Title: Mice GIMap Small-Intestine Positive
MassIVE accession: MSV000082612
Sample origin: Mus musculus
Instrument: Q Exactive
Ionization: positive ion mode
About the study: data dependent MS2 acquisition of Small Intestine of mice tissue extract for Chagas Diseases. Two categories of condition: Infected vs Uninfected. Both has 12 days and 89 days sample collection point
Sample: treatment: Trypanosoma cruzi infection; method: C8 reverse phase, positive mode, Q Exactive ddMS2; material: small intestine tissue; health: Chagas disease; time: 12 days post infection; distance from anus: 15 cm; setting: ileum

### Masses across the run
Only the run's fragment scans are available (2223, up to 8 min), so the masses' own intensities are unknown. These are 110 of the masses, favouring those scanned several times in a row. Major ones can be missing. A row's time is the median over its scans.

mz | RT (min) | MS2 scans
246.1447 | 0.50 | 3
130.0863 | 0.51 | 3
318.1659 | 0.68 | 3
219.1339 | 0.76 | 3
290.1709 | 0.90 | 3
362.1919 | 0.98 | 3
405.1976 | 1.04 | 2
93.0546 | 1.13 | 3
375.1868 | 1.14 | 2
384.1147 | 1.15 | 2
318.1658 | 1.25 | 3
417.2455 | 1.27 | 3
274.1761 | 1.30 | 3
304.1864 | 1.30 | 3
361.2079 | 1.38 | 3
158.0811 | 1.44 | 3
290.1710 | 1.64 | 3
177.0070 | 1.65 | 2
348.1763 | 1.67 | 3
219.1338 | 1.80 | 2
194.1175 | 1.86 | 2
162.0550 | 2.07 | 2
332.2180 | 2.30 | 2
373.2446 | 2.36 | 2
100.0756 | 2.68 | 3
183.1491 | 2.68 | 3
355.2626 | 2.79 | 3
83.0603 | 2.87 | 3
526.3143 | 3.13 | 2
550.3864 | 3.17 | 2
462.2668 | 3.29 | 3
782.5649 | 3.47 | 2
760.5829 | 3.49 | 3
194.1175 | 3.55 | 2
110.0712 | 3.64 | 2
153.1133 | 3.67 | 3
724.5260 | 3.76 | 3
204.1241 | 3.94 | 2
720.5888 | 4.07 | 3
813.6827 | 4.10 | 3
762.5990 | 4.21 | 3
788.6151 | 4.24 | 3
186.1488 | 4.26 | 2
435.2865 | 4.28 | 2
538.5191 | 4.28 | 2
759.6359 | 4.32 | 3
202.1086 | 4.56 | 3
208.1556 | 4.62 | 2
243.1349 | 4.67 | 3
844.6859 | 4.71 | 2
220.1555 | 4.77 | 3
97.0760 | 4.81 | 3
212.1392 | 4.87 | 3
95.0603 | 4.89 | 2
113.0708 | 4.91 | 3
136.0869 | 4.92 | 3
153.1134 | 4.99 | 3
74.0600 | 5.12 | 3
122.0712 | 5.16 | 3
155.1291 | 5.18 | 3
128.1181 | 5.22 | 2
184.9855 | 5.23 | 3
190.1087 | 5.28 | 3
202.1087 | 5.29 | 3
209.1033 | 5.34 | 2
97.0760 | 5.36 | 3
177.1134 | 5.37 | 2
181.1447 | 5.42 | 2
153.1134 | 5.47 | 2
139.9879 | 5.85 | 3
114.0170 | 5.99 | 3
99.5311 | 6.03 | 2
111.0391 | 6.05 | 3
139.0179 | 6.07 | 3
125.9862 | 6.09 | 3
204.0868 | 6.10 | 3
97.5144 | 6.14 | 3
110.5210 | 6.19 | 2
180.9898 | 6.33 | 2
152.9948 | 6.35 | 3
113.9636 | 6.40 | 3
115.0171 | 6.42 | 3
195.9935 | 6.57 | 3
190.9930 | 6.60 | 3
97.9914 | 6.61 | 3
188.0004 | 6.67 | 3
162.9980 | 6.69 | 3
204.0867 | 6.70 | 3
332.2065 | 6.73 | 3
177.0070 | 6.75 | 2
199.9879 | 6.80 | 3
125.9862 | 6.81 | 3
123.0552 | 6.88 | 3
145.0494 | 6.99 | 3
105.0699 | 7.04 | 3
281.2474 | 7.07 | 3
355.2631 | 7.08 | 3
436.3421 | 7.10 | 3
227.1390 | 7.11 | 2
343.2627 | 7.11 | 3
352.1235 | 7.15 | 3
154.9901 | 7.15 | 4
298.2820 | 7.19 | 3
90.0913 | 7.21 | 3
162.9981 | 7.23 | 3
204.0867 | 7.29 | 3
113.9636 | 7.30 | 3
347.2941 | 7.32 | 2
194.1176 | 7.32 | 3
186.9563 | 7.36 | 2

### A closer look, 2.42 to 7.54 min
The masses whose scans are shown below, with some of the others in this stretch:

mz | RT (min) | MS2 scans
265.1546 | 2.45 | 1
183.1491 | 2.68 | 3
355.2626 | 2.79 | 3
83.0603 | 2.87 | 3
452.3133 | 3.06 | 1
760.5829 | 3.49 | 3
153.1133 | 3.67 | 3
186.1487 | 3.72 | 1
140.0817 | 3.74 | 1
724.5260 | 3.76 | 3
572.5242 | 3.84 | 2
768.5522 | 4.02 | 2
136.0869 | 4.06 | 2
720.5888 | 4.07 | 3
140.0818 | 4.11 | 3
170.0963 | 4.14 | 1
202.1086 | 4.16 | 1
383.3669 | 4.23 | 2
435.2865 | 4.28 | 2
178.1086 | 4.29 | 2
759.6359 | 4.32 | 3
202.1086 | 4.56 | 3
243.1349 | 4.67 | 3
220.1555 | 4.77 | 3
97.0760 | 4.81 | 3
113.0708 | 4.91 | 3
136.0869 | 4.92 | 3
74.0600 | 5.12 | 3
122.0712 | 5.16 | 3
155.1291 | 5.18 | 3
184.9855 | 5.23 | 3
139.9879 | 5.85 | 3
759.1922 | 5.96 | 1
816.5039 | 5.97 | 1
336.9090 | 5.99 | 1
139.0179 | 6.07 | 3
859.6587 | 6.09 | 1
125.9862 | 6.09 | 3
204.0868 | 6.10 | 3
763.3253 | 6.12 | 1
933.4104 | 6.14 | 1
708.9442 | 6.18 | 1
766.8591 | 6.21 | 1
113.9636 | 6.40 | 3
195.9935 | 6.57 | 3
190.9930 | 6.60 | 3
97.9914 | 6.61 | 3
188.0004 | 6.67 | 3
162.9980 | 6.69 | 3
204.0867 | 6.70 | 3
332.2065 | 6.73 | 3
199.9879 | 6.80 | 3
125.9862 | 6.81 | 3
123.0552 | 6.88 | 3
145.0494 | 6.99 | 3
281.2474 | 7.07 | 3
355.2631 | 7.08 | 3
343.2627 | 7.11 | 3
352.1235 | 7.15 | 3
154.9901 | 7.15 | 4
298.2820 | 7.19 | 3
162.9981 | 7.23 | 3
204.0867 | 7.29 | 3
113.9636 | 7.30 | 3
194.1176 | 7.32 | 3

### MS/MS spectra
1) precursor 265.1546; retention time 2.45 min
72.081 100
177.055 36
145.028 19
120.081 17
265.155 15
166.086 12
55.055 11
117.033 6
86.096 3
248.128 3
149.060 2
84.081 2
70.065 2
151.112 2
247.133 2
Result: Fragments: 177.055 C10H9O3+, 145.028 C9H5O2+, 120.081 C8H10N+, 72.081 C4H10N+. Composition C14H21N2O3+; not identified further. (p = 1.00) Likely class: Cinnamic acids and derivatives.

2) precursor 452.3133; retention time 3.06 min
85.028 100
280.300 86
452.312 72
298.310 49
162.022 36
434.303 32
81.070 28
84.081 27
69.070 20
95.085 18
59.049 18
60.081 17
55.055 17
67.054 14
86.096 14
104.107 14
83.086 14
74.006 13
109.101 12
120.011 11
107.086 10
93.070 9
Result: Assigned ions: 280.300 C19H38N+, 85.028 C4H5O2+. Tentative composition C22H47NO6P+. (p = 0.53)

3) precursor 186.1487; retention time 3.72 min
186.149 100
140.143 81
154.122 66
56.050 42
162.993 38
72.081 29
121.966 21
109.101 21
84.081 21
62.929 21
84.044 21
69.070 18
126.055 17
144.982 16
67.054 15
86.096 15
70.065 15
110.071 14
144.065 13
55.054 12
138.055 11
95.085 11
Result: Fragment formulas: 154.122 C9H16NO+, 140.143 C9H18N+, 109.101 C8H13+, 84.081 C5H10N+, 72.081 C4H10N+, 56.050 C3H6N+. Composition C10H20NO2+; not identified further. (p = 1.00)

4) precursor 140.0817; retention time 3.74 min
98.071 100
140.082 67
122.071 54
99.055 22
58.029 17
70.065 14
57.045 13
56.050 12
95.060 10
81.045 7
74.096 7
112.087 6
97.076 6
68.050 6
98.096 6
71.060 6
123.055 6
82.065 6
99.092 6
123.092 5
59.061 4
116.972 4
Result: Fragment formulas: 122.071 C6H8N3+, 99.055 C4H7N2O+, 98.071 C4H8N3+, 70.065 C4H8N+, 58.029 C2H4NO+, 57.045 C2H5N2+. Likely formula C6H9N3O ([M+H]+, ion C6H10N3O+). (p = 0.84)

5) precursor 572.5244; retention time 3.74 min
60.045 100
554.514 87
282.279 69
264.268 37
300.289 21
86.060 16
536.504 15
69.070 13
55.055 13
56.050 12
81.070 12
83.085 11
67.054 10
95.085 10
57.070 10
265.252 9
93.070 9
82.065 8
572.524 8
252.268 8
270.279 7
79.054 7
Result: Fragments: 554.514 C34H68NO4+, 300.289 C18H38NO2+, 282.279 C18H36NO+, 264.268 C18H34N+, 86.060 C4H8NO+, 60.045 C2H6NO+. Likely formula C34H69NO5 ([M+H]+, ion C34H70NO5+). (p = 0.97)

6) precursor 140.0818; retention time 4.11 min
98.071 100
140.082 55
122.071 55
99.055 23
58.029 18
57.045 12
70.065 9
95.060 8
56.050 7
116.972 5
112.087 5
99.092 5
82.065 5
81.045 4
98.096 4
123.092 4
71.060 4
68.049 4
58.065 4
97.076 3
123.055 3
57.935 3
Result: Assigned ions: 122.071 C6H8N3+, 99.055 C4H7N2O+, 98.071 C4H8N3+. Likely formula C6H9N3O ([M+H]+, ion C6H10N3O+). (p = 0.85)

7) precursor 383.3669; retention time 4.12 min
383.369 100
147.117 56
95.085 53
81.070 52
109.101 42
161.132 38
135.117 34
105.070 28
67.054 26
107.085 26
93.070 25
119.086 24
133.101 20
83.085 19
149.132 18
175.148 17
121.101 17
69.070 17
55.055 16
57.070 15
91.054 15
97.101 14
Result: Fragments: 147.117 C11H15+, 95.085 C7H11+, 81.070 C6H9+. Composition C28H47+; not identified further. (p = 1.00).
Ranked candidates: Campesterol, CC(C)C(C)CCC(C)C1CCC2C3CC=C4CC(O)CCC4(C)C3CCC12C as [M+H-H2O]+, p=0.26; 6alpha-hydroxycampestanol, CC(C)C(C)CCC(C)C1CCC2C3CC(O)C4CC(O)CCC4(C)C3CCC12C as [M+H-2H2O]+, p=0.04; other, p=0.70

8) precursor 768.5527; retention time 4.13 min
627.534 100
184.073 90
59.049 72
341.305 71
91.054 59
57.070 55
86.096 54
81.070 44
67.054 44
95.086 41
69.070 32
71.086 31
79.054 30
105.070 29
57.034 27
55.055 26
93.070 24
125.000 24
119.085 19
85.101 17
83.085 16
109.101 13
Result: Assigned ions: 627.534 C41H71O4+, 341.305 C21H41O3+, 184.073 C5H15NO4P+, 91.054 C7H7+, 59.049 C3H7O+, 57.070 C4H9+. Composition C43H79NO8P+; not identified further. (p = 0.99)

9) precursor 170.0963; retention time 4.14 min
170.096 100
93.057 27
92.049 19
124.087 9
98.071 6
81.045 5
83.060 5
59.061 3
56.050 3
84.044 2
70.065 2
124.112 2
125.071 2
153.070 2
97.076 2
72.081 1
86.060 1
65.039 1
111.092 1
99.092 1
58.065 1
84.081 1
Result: Fragments: 153.070 C12H9+, 92.049 C6H6N+, 70.065 C4H8N+, 56.050 C3H6N+. Composition C12H12N+; not identified further. (p = 1.00)

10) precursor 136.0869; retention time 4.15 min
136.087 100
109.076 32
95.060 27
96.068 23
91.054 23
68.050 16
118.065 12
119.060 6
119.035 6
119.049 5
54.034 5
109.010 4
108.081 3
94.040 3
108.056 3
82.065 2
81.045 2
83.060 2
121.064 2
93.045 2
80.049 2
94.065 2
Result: Fragments: 109.076 C6H9N2+, 95.060 C5H7N2+, 68.050 C4H6N+. Composition C7H10N3+; not identified further. (p = 1.00)

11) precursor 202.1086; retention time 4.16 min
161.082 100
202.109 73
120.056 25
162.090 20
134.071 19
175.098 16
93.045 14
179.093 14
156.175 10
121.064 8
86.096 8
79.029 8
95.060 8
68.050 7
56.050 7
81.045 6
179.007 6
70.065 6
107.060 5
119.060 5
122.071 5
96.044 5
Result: Fragment formulas: 161.082 C8H9N4+, 120.056 C6H6N3+. Composition C10H12N5+; not identified further. (p = 0.99)

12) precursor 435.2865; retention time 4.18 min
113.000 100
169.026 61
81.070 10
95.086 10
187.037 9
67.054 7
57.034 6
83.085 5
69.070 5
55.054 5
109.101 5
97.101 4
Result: Assigned ions: 169.026 C4H10O5P+, 113.000 CH6O4P+, 95.086 C7H11+, 81.070 C6H9+. Likely formula C22H43O6P ([M+H]+, ion C22H44O6P+). (p = 0.98).
Ranked candidates for C22H43O6P [M+H]+: CCCCCCCCC=CCCCCCCC=COCC(O)COP(=O)(O)OC (in silico), p=0.15; other, p=0.85

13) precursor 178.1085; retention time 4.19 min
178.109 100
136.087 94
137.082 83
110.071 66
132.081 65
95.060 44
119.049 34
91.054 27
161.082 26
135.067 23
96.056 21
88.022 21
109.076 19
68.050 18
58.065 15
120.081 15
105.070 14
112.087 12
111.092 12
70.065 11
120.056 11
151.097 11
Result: Fragments: 137.082 C6H9N4+, 136.087 C7H10N3+. Composition C8H12N5+; not identified further. (p = 1.00)

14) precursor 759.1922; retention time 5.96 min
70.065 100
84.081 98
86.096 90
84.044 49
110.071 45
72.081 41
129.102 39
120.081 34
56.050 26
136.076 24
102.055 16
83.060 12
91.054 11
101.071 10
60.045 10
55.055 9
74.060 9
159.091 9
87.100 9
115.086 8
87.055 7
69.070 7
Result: Small ions: 110.071 C5H8N3+, 86.096 C5H12N+, 84.081 C5H10N+, 84.044 C4H6NO+, 70.065 C4H8N+. Often a marker: 110.071 (histidine immonium), 84.081 (lysine or pipecolate immonium), 84.044 (glutamate or glutamine fragment); isomers are possible. Formula candidates: C21H40N6O22P+ 0.14. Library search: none.

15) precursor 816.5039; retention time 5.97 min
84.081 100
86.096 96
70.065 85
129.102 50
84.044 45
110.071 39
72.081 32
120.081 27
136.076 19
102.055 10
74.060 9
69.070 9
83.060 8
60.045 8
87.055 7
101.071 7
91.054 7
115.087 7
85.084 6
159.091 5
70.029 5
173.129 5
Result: Small ions: 129.102 C6H13N2O+, 86.096 C5H12N+, 84.081 C5H10N+, 84.044 C4H6NO+, 70.065 C4H8N+. Often a marker: 84.081 (lysine or pipecolate immonium), 84.044 (glutamate or glutamine fragment), 70.065 (proline immonium); isomers are possible. No confident formula. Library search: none.

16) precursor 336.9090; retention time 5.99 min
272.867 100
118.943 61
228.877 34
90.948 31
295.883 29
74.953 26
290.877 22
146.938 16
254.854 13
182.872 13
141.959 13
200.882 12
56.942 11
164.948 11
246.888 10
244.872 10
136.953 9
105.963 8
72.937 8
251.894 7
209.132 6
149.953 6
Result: Likely inorganic or metal-containing ion. (p = 0.80)

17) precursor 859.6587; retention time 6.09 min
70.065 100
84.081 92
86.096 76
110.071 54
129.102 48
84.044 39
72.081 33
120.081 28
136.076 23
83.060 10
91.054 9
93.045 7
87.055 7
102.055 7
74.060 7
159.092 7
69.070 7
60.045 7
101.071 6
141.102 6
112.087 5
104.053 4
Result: Small ions: 129.102 C6H13N2O+, 110.071 C5H8N3+, 86.096 C5H12N+, 84.081 C5H10N+, 70.065 C4H8N+. Often a marker: 110.071 (histidine immonium), 86.096 (leucine or isoleucine immonium), 84.081 (lysine or pipecolate immonium); isomers are possible. No confident formula. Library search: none.

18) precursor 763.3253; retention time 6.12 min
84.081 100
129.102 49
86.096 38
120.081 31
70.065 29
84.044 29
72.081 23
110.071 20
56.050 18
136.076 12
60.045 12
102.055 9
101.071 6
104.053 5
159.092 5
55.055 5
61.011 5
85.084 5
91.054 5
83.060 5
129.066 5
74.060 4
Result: Small ions: 129.102 C6H13N2O+, 120.081 C8H10N+, 86.096 C5H12N+, 84.081 C5H10N+, 70.065 C4H8N+. Often a marker: 120.081 (phenylalanine immonium), 86.096 (leucine or isoleucine immonium), 84.081 (lysine or pipecolate immonium); isomers are possible. No confident formula. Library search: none.

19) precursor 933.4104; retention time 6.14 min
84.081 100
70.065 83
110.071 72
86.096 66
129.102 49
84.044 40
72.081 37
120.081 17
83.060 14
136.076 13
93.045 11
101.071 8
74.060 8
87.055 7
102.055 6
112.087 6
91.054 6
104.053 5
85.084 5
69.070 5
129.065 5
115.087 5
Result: Small ions: 129.102 C6H13N2O+, 110.071 C5H8N3+, 86.096 C5H12N+, 84.081 C5H10N+, 70.065 C4H8N+. Often a marker: 110.071 (histidine immonium), 86.096 (leucine or isoleucine immonium), 84.081 (lysine or pipecolate immonium); isomers are possible. No confident formula. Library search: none.

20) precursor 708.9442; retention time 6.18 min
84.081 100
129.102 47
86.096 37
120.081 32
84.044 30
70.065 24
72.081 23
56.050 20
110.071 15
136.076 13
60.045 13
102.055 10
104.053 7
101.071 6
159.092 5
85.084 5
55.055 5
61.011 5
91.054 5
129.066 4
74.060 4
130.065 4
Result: Small ions: 129.102 C6H13N2O+, 120.081 C8H10N+, 86.096 C5H12N+, 84.081 C5H10N+, 84.044 C4H6NO+. Often a marker: 120.081 (phenylalanine immonium), 86.096 (leucine or isoleucine immonium), 84.081 (lysine or pipecolate immonium); isomers are possible. No confident formula. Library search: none.

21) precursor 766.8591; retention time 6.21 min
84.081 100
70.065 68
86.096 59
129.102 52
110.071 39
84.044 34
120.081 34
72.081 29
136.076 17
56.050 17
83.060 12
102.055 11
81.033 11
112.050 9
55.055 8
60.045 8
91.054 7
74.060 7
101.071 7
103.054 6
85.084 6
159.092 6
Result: Small ions: 129.102 C6H13N2O+, 110.071 C5H8N3+, 86.096 C5H12N+, 84.081 C5H10N+, 70.065 C4H8N+. Often a marker: 110.071 (histidine immonium), 86.096 (leucine or isoleucine immonium), 84.081 (lysine or pipecolate immonium); isomers are possible. No confident formula. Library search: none.

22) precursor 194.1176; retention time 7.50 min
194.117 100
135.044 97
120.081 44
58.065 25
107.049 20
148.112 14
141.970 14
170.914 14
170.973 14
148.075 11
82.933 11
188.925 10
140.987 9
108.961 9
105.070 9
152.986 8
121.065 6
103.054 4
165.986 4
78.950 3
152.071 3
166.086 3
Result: Mass differences fit CH2O2 to 148.112, C2H6O to 148.075, C3H9N to 135.044. Fragment formulas: 135.044 C8H7O2+, 120.081 C8H10N+, 58.065 C3H8N+. Likely formula C11H15NO2 ([M+H]+, ion C11H16NO2+). (p = 0.88)

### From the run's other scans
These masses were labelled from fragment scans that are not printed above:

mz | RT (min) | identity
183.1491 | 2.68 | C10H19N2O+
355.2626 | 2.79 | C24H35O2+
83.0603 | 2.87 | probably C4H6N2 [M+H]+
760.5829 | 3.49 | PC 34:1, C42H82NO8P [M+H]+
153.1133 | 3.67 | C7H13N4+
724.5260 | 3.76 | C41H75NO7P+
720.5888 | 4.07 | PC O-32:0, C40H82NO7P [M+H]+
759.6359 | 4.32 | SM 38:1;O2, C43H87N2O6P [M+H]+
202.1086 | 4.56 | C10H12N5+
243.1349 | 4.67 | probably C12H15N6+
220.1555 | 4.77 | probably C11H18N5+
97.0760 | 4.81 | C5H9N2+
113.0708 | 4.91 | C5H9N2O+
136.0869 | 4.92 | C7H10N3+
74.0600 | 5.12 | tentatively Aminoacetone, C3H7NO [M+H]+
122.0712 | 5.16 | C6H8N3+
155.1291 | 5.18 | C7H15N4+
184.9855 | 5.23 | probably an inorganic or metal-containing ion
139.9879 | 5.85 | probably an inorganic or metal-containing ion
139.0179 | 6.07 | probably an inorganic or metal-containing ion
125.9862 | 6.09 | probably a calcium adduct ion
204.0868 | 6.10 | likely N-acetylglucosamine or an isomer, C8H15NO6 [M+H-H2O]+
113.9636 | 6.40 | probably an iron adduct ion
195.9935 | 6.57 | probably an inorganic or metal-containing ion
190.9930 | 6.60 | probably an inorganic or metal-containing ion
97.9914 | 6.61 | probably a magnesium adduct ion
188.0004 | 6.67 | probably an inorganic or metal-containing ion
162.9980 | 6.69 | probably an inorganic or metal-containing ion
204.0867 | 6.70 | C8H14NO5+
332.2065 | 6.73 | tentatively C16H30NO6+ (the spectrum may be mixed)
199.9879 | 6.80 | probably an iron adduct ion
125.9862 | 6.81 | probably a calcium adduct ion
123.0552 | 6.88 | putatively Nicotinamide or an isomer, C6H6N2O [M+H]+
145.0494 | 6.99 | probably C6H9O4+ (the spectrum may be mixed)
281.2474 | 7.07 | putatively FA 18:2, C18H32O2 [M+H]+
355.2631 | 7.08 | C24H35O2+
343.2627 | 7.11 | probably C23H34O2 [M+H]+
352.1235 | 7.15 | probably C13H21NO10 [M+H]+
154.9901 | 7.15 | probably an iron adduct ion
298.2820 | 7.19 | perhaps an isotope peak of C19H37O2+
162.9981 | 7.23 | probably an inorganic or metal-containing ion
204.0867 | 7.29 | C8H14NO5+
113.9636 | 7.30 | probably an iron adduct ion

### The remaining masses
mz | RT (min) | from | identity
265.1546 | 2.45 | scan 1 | C14H21N2O3+
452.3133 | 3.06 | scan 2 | tentatively C22H47NO6P+
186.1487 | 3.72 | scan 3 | C10H20NO2+
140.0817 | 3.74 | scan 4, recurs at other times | probably C6H9N3O [M+H]+ (perhaps background, or a peak's tail)
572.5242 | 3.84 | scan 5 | probably C34H69NO5 [M+H]+
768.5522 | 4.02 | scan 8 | C43H79NO8P+
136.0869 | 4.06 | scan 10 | C7H10N3+
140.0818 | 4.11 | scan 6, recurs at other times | probably C6H9N3O [M+H]+ (perhaps background, or a peak's tail)
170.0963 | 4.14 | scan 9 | C12H12N+
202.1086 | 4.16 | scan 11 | C10H12N5+
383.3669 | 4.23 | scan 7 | C28H47+
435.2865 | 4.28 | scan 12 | probably C22H43O6P [M+H]+
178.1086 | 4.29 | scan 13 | C8H12N5+
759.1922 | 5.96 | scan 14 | unknown
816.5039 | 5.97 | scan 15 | unknown
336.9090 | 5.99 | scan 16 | probably an inorganic or metal-containing ion
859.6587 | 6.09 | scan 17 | unknown
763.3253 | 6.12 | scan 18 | unknown
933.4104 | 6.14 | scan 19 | unknown
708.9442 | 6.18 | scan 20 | unknown
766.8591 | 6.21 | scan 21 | unknown
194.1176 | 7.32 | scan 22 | probably C11H15NO2 [M+H]+